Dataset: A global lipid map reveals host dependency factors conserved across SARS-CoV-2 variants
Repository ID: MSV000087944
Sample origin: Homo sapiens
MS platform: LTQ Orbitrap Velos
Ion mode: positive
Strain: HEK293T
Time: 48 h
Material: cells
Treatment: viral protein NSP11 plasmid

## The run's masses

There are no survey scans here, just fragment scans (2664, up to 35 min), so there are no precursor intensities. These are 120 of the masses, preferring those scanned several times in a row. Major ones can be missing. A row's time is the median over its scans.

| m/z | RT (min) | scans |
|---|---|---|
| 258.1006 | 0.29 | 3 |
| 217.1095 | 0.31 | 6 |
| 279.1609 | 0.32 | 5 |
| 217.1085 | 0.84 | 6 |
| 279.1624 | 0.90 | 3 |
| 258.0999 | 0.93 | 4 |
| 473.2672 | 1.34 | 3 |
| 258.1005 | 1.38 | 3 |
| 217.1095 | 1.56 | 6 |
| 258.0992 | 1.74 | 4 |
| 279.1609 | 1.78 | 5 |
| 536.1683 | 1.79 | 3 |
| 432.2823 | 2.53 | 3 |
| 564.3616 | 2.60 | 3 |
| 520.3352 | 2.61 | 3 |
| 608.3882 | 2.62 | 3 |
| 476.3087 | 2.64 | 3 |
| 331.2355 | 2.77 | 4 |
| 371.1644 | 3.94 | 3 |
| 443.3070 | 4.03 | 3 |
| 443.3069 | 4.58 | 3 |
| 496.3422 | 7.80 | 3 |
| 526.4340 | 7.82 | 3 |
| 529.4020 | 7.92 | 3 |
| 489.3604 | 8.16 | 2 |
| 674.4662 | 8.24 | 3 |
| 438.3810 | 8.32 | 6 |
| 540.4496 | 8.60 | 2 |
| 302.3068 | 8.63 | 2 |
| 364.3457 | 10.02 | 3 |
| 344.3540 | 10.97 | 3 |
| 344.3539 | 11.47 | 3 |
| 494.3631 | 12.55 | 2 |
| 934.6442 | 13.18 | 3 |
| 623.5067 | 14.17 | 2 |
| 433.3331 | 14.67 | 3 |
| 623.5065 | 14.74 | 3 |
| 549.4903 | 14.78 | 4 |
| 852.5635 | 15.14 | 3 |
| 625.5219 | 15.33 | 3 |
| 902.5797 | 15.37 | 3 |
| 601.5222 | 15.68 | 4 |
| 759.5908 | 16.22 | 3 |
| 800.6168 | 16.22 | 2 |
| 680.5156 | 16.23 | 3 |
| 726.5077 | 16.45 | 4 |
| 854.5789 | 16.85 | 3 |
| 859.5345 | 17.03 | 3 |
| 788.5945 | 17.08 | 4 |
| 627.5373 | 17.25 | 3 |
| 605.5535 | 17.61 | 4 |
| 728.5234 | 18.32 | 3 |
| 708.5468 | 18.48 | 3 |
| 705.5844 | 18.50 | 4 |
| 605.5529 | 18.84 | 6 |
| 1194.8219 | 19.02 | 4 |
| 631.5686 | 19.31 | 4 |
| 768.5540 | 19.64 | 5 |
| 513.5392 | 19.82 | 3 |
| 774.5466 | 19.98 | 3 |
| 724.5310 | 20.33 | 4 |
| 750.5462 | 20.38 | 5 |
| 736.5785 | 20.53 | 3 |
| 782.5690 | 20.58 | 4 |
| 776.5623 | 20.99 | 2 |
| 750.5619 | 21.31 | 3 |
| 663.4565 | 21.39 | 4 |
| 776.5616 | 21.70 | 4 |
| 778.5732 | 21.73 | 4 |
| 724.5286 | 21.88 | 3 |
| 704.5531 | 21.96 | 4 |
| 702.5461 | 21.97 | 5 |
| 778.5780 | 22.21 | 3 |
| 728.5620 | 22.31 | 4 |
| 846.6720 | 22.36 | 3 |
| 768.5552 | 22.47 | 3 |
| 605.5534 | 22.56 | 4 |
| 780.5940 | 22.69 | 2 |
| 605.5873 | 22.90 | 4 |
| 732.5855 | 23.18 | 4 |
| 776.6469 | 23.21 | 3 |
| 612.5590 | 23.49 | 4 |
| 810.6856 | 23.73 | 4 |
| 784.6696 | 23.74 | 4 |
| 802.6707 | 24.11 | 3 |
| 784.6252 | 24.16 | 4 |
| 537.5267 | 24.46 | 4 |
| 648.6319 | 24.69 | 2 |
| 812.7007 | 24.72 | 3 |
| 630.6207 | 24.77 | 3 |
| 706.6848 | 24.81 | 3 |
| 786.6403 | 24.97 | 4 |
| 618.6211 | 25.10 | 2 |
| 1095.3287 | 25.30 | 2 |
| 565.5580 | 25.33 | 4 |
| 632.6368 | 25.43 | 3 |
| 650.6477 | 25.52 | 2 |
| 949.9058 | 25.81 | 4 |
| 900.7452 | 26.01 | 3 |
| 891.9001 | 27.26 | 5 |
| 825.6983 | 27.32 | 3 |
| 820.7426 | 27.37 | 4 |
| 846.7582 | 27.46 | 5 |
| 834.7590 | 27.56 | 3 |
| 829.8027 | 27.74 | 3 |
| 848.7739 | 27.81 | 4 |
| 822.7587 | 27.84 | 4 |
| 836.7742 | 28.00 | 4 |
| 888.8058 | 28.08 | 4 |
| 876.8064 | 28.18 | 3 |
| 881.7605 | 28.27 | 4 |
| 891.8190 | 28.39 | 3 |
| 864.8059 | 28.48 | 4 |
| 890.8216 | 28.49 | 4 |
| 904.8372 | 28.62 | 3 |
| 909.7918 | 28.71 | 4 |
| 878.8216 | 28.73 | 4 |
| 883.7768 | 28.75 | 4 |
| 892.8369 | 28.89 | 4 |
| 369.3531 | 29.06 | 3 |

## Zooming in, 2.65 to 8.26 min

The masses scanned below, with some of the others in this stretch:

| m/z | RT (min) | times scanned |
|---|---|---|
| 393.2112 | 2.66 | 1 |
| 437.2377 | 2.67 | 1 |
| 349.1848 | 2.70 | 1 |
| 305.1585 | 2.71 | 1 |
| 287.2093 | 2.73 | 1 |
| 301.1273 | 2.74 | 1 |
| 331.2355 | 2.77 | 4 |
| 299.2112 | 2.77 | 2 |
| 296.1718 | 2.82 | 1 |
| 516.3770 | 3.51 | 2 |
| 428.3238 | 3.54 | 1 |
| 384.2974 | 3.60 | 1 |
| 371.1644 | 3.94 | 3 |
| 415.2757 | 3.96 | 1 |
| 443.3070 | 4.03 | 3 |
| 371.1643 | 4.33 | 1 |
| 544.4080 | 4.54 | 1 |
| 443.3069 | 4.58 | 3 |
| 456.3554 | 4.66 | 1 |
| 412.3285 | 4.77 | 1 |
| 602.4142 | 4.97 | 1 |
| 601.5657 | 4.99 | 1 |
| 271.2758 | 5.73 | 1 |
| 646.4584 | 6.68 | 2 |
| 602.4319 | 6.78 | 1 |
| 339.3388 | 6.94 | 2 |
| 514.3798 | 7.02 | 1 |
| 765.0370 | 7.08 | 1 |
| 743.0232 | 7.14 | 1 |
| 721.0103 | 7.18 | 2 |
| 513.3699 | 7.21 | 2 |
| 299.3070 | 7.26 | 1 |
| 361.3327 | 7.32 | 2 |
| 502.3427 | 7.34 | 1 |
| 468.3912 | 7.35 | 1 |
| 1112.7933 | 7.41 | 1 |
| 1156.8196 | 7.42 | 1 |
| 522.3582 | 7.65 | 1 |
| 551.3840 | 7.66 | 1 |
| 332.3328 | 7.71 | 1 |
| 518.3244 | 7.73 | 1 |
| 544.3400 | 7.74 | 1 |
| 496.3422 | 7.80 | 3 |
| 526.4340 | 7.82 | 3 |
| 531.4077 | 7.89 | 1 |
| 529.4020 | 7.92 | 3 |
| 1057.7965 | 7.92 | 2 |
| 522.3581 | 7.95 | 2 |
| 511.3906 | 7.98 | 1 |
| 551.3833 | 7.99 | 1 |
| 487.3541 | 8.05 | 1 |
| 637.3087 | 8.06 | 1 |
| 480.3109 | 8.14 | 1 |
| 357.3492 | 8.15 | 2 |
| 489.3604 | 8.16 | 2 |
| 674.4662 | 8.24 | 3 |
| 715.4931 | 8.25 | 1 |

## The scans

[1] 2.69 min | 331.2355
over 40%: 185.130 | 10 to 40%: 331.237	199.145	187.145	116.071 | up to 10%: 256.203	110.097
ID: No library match. Tentative formulas, best first: C15H31N4O4+, score 0.82. The first would be C15H30N4O4 as [M+H]+. Assuming C15H31N4O4+: assigned ions: 256.203 C13H26N3O2+, 199.145 C10H19N2O2+, 187.145 C9H19N2O2+, 185.130 C9H17N2O2+, 116.071 C5H10NO2+, 110.097 C7H12N+.

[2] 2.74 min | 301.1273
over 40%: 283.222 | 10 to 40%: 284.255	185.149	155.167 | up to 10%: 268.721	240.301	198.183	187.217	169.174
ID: Composition C12H22NaO7+; not identified further. Another ion of the same compound would help confirm this. Much of the strong signal is not assigned to this ion.

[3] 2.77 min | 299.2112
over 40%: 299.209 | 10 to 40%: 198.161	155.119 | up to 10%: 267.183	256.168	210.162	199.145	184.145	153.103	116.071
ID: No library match. No confident formula. Small ions: 155.119 C8H15N2O+.

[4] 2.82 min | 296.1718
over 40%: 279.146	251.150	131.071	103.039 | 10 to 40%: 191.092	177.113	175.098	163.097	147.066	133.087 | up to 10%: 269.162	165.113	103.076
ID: Tentatively 1,4,7,10,13,16-hexaoxacyclooctadecan-2-one, O=C1COCCOCCOCCOCCOCCO1 (C12H22O7, [M+NH4]+).
Chance of each structure for C12H22O7 [M+NH4]+: 0.52 1,4,7,10,13,16-hexaoxacyclooctadecan-2-one, O=C1COCCOCCOCCOCCOCCO1 | 0.06 2-(1,4,7,10,13-pentaoxacyclopentadec-2-yl)acetic acid, O=C(O)CC1COCCOCCOCCOCCO1 | 0.42 not listed
Assigned peaks: 103.039: C4H7O3+ | 103.076: C5H11O2+ | 131.071: C6H11O3+ | 133.087: C6H13O3+ | 147.066: C6H11O4+ | 163.097: C7H15O4+ | 165.113: C7H17O4+ | 175.098: C8H15O4+ | 177.113: C8H17O4+ | 191.092: C8H15O5+ | 251.150: C11H23O6+ loss of CH3NO | 269.162: C11H25O7+ loss of HCN | 279.146: C12H23O7+ loss of NH3

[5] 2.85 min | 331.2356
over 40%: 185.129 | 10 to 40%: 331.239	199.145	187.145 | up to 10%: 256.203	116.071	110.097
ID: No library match. Tentative formulas, best first: C15H31N4O4+, score 0.75. The first would be C15H30N4O4 as [M+H]+. Assuming C15H31N4O4+: peaks explained: 256.203 C13H26N3O2+, 199.145 C10H19N2O2+, 187.145 C9H19N2O2+, 185.129 C9H17N2O2+, 116.071 C5H10NO2+, 110.097 C7H12N+.

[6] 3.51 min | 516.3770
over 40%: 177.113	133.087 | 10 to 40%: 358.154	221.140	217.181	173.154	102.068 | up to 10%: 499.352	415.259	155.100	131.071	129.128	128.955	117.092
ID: Tentatively CCCCCCOCCOCCOCCOCCOCCOCCOCCOCCOCCO (C24H50O10, [M+NH4]+).
Chance of each structure for C24H50O10 [M+NH4]+: 0.59 CCCCCCOCCOCCOCCOCCOCCOCCOCCOCCOCCO | 0.03 CCC(C)CCOCCOCCOCCOCCOCCOCCOCCOCCOCCO (in silico) | 0.38 not listed
Assigned peaks: 117.092: C6H13O2+ | 129.128: C8H17O+ | 131.071: C6H11O3+ | 133.087: C6H13O3+ | 173.154: C10H21O2+ | 177.113: C8H17O4+ | 217.181: C12H25O3+ | 221.140: C10H21O5+

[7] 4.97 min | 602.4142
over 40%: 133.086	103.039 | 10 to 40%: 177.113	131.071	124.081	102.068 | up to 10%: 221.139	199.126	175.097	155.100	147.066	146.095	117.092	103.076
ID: Tentative composition C28H60NO12+.
Assigned peaks: 103.039: C4H7O3+ | 103.076: C5H11O2+ | 117.092: C6H13O2+ | 131.071: C6H11O3+ | 133.086: C6H13O3+ | 147.066: C6H11O4+ | 175.097: C8H15O4+ | 177.113: C8H17O4+ | 221.139: C10H21O5+

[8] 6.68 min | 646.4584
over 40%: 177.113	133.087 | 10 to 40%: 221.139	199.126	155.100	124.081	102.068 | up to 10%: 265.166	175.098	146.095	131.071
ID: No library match. No confident formula. Small ions: 133.087 C6H13O3+, 131.071 C6H11O3+.

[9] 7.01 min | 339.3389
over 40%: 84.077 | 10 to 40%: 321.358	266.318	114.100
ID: Tentative composition C21H43N2O+. This scan alone may not settle the call. Much of the strong signal is not assigned to this ion.

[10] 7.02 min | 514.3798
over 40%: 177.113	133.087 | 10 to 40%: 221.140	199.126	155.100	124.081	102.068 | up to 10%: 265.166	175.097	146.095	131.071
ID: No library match. No confident formula. Small ions: 133.087 C6H13O3+, 131.071 C6H11O3+.

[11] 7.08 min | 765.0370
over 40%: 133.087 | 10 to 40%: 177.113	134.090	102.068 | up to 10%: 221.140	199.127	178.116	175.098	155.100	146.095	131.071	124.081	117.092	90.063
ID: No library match. No confident formula. Small ions: 133.087 C6H13O3+, 131.071 C6H11O3+, 117.092 C6H13O2+.

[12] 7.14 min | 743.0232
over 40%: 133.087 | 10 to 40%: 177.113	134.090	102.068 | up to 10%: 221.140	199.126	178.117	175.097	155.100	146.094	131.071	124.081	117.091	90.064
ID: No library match. No confident formula. Small ions: 133.087 C6H13O3+, 131.071 C6H11O3+, 117.091 C6H13O2+.

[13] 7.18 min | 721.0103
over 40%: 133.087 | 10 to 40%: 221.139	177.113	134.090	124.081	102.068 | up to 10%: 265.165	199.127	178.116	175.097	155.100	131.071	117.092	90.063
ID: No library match. No confident formula. Small ions: 133.087 C6H13O3+, 131.071 C6H11O3+.

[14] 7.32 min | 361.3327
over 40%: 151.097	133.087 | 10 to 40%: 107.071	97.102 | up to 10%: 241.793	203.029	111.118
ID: [M+H]+ of C21H44O4; a weak lead is 2-[2-(2-pentadecoxyethoxy)ethoxy]ethanol, CCCCCCCCCCCCCCCOCCOCCOCCO or something close to it.
Chance of each structure for C21H44O4 [M+H]+: 0.40 2-[2-(2-pentadecoxyethoxy)ethoxy]ethanol, CCCCCCCCCCCCCCCOCCOCCOCCO | 0.60 not listed
Assigned peaks: 97.102: C7H13+ | 107.071: C4H11O3+ | 111.118: C8H15+ | 151.097: C6H15O4+

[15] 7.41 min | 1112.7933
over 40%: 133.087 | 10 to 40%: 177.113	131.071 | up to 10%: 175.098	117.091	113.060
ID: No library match. No confident formula. Small ions: 133.087 C6H13O3+, 131.071 C6H11O3+.

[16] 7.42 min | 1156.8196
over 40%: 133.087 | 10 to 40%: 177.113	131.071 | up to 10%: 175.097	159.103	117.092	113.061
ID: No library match. No confident formula. Small ions: 133.087 C6H13O3+, 131.071 C6H11O3+.

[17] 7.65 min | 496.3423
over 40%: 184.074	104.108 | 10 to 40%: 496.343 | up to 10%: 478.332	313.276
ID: Fragments are those of a lysophosphatidylcholine. Mass fits LPC 16:0, C24H50NO7P, as [M+H]+.
Assigned peaks: 104.108: C5H14NO+ | 184.074: C5H15NO4P+ | 478.332: C24H49NO6P+ loss of H2O | 496.343: C24H51NO7P+ (precursor)

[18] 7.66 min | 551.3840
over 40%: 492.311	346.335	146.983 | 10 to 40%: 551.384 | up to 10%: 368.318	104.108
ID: Tentative composition C32H52N2NaO4+. Another ion of the same compound would help confirm this.
Assigned peaks: 346.335: C23H42N2+• | 368.318: C22H42NO3+ | 492.311: C29H43NNaO4+ loss of C3H9N | 551.384: C32H52N2NaO4+ (precursor)

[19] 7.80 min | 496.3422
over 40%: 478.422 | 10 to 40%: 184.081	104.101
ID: Tentative composition C24H51NO7P+. Much of the strong signal is not assigned to this ion.

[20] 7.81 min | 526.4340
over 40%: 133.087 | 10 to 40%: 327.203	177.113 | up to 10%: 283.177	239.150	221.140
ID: Likely formula C27H56O8 ([M+NH4]+, ion C27H60NO8+). Likely class: Organooxygen compounds.
Chance of each structure for C27H56O8 [M+NH4]+: 0.17 CCCCCCCCCCCCCOCCOCCOCCOCCOCCOCCOCCO | 0.09 CCCCCCCCCCCC(C)OCCOCCOCCOCCOCCOCCOCCO (in silico) | 0.74 not listed
Assigned peaks: 239.150: C10H23O6+ | 283.177: C12H27O7+ | 327.203: C14H31O8+

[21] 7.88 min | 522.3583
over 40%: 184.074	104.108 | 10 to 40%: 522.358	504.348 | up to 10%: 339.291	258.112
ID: [M+H]+ of LPC 18:1, C26H52NO7P (rule-based lipid annotation).
Assigned peaks: 104.108: C5H14NO+ | 184.074: C5H15NO4P+ | 504.348: C26H51NO6P+ loss of H2O | 522.358: C26H53NO7P+ (precursor)

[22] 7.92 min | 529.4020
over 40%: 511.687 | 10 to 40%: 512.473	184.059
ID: Tentative composition C32H53N2O4+. This scan alone may not settle the call. Much of the strong signal is not assigned to this ion.

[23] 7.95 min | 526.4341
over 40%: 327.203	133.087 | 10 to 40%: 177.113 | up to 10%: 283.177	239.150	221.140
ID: Likely formula C27H56O8 ([M+NH4]+, ion C27H60NO8+).
Chance of each structure for C27H56O8 [M+NH4]+: 0.17 CCCCCCCCCCCCCOCCOCCOCCOCCOCCOCCOCCO | 0.09 CCCCCCCCCCCC(C)OCCOCCOCCOCCOCCOCCOCCO (in silico) | 0.74 not listed
Assigned peaks: 239.150: C10H23O6+ | 283.177: C12H27O7+ | 327.203: C14H31O8+

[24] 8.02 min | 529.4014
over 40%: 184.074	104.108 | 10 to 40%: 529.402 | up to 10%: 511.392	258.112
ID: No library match. Tentative formulas, best first: C32H53N2O4+, score 0.76. The first would be C32H52N2O4 as [M+H]+. Assuming C32H53N2O4+: fragments: 511.392 C32H51N2O3+, 104.108 C5H14NO+.

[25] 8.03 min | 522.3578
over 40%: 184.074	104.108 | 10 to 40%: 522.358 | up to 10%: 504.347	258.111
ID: [M+H]+ of LPC 18:1, C26H52NO7P (rule-based lipid annotation).
Assigned peaks: 104.108: C5H14NO+ | 184.074: C5H15NO4P+ | 504.347: C26H51NO6P+ loss of H2O | 522.358: C26H53NO7P+ (precursor)

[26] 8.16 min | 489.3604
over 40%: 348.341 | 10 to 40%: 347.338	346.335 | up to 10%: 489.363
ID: Composition C30H49O5+; not identified further. This scan alone may not settle the call.
Chance of each structure for C30H48O5 [M+H]+: 0.11 bayogenin, CC1(C)CCC2(C(=O)O)CCC3(C)C(=CCC4C5(C)CC(O)C(O)C(C)(CO)C5CCC43C)C2C1 | 0.89 not listed

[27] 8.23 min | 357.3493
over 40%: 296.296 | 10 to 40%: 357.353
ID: [M+H]+ of C21H44N2O2; a weak lead is 3-(hexadecanoylamino)-N,N-dimethylpropan-1-amine oxide, CCCCCCCCCCCCCCCC(=O)NCCC[N+](C)(C)[O-] or something close to it.
Assigned peaks: 296.296: C19H38NO+ loss of C2H7NO | 357.353: C21H45N2O2+ (precursor)

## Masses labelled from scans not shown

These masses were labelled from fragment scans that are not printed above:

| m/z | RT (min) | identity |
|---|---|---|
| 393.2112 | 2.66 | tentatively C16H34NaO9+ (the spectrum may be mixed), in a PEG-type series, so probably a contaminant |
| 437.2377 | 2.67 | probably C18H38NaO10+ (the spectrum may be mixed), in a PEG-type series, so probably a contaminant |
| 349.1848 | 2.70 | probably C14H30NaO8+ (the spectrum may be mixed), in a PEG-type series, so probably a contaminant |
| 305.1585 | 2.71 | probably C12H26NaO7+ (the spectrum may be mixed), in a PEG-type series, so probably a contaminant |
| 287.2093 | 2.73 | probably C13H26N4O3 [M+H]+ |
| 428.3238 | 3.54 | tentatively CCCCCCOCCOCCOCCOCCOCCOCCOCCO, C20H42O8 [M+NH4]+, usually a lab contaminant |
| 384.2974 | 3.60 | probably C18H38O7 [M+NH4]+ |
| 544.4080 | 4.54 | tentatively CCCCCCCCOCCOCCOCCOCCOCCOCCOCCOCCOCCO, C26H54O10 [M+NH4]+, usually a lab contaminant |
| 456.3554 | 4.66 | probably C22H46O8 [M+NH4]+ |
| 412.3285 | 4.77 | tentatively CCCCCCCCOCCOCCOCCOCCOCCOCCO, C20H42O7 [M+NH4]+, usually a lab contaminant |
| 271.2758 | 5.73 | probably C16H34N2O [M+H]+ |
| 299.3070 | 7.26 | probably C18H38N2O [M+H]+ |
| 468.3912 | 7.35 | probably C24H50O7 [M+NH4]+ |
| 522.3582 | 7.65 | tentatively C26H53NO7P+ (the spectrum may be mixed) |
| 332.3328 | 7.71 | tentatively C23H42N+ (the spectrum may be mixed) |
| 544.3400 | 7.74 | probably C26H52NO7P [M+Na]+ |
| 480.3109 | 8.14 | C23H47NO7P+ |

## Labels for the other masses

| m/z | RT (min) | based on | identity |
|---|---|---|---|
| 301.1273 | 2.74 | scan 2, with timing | probably [M+Na]+ of the molecule that gives 296.1718 (tentatively 1,4,7,10,13,16-hexaoxacyclooctadecan-2-one), usually a lab contaminant |
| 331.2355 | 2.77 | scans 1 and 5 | unknown |
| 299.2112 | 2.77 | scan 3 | unknown |
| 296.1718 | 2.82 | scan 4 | tentatively 1,4,7,10,13,16-hexaoxacyclooctadecan-2-one, C12H22O7 [M+NH4]+, usually a lab contaminant |
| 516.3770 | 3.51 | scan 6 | tentatively CCCCCCOCCOCCOCCOCCOCCOCCOCCOCCOCCO, C24H50O10 [M+NH4]+, usually a lab contaminant |
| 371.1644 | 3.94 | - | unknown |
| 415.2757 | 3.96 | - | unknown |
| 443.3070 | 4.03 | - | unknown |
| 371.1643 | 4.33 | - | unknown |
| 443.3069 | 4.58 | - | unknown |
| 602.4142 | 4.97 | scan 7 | tentatively C28H60NO12+ |
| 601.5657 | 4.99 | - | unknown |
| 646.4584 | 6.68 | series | likely an ethoxylated polymer, one of a series 44.026 Da apart in neutral mass |
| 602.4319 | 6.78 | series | likely an ethoxylated polymer, one of a series 44.026 Da apart in neutral mass |
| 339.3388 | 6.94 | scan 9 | tentatively C21H43N2O+ (the spectrum may be mixed) |
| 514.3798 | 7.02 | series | likely an ethoxylated polymer, one of a series 44.026 Da apart in neutral mass |
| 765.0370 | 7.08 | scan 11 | unknown |
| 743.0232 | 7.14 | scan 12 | unknown |
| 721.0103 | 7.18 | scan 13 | unknown |
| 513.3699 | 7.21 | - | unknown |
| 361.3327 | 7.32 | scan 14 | tentatively 2-[2-(2-pentadecoxyethoxy)ethoxy]ethanol or an isomer, C21H44O4 [M+H]+, usually a lab contaminant |
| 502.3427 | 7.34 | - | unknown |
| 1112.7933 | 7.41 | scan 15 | unknown |
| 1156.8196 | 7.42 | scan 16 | unknown |
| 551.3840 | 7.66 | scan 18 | tentatively C32H52N2NaO4+ |
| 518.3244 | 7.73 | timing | probably [M+Na]+ of the molecule that gives 496.3422 (LPC 16:0) |
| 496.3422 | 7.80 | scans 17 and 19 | LPC 16:0, C24H50NO7P [M+H]+ |
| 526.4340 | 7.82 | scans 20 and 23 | probably C27H56O8 [M+NH4]+, in a PEG-type series, so probably a contaminant |
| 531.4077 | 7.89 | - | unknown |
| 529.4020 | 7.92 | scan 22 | tentatively C32H53N2O4+ (the spectrum may be mixed) |
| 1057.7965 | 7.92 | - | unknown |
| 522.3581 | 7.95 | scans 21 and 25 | LPC 18:1, C26H52NO7P [M+H]+ |
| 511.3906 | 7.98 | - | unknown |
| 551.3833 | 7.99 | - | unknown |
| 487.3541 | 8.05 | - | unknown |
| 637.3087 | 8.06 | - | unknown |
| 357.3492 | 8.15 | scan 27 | tentatively 3-(hexadecanoylamino)-N,N-dimethylpropan-1-amine oxide or an isomer, C21H44N2O2 [M+H]+, usually a lab contaminant |
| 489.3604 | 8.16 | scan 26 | probably C30H49O5+ |
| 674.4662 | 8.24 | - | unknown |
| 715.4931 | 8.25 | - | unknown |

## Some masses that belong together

- At 2.82 min, 2 masses probably come from one molecule, tentatively 1,4,7,10,13,16-hexaoxacyclooctadecan-2-one (C12H22O7), usually a lab contaminant: 296.1718 [M+NH4]+ and 301.1273 [M+Na]+.
- At 7.80 min, 2 masses probably come from one molecule, LPC 16:0 (C24H50NO7P): 496.3422 [M+H]+ and 518.3244 [M+Na]+.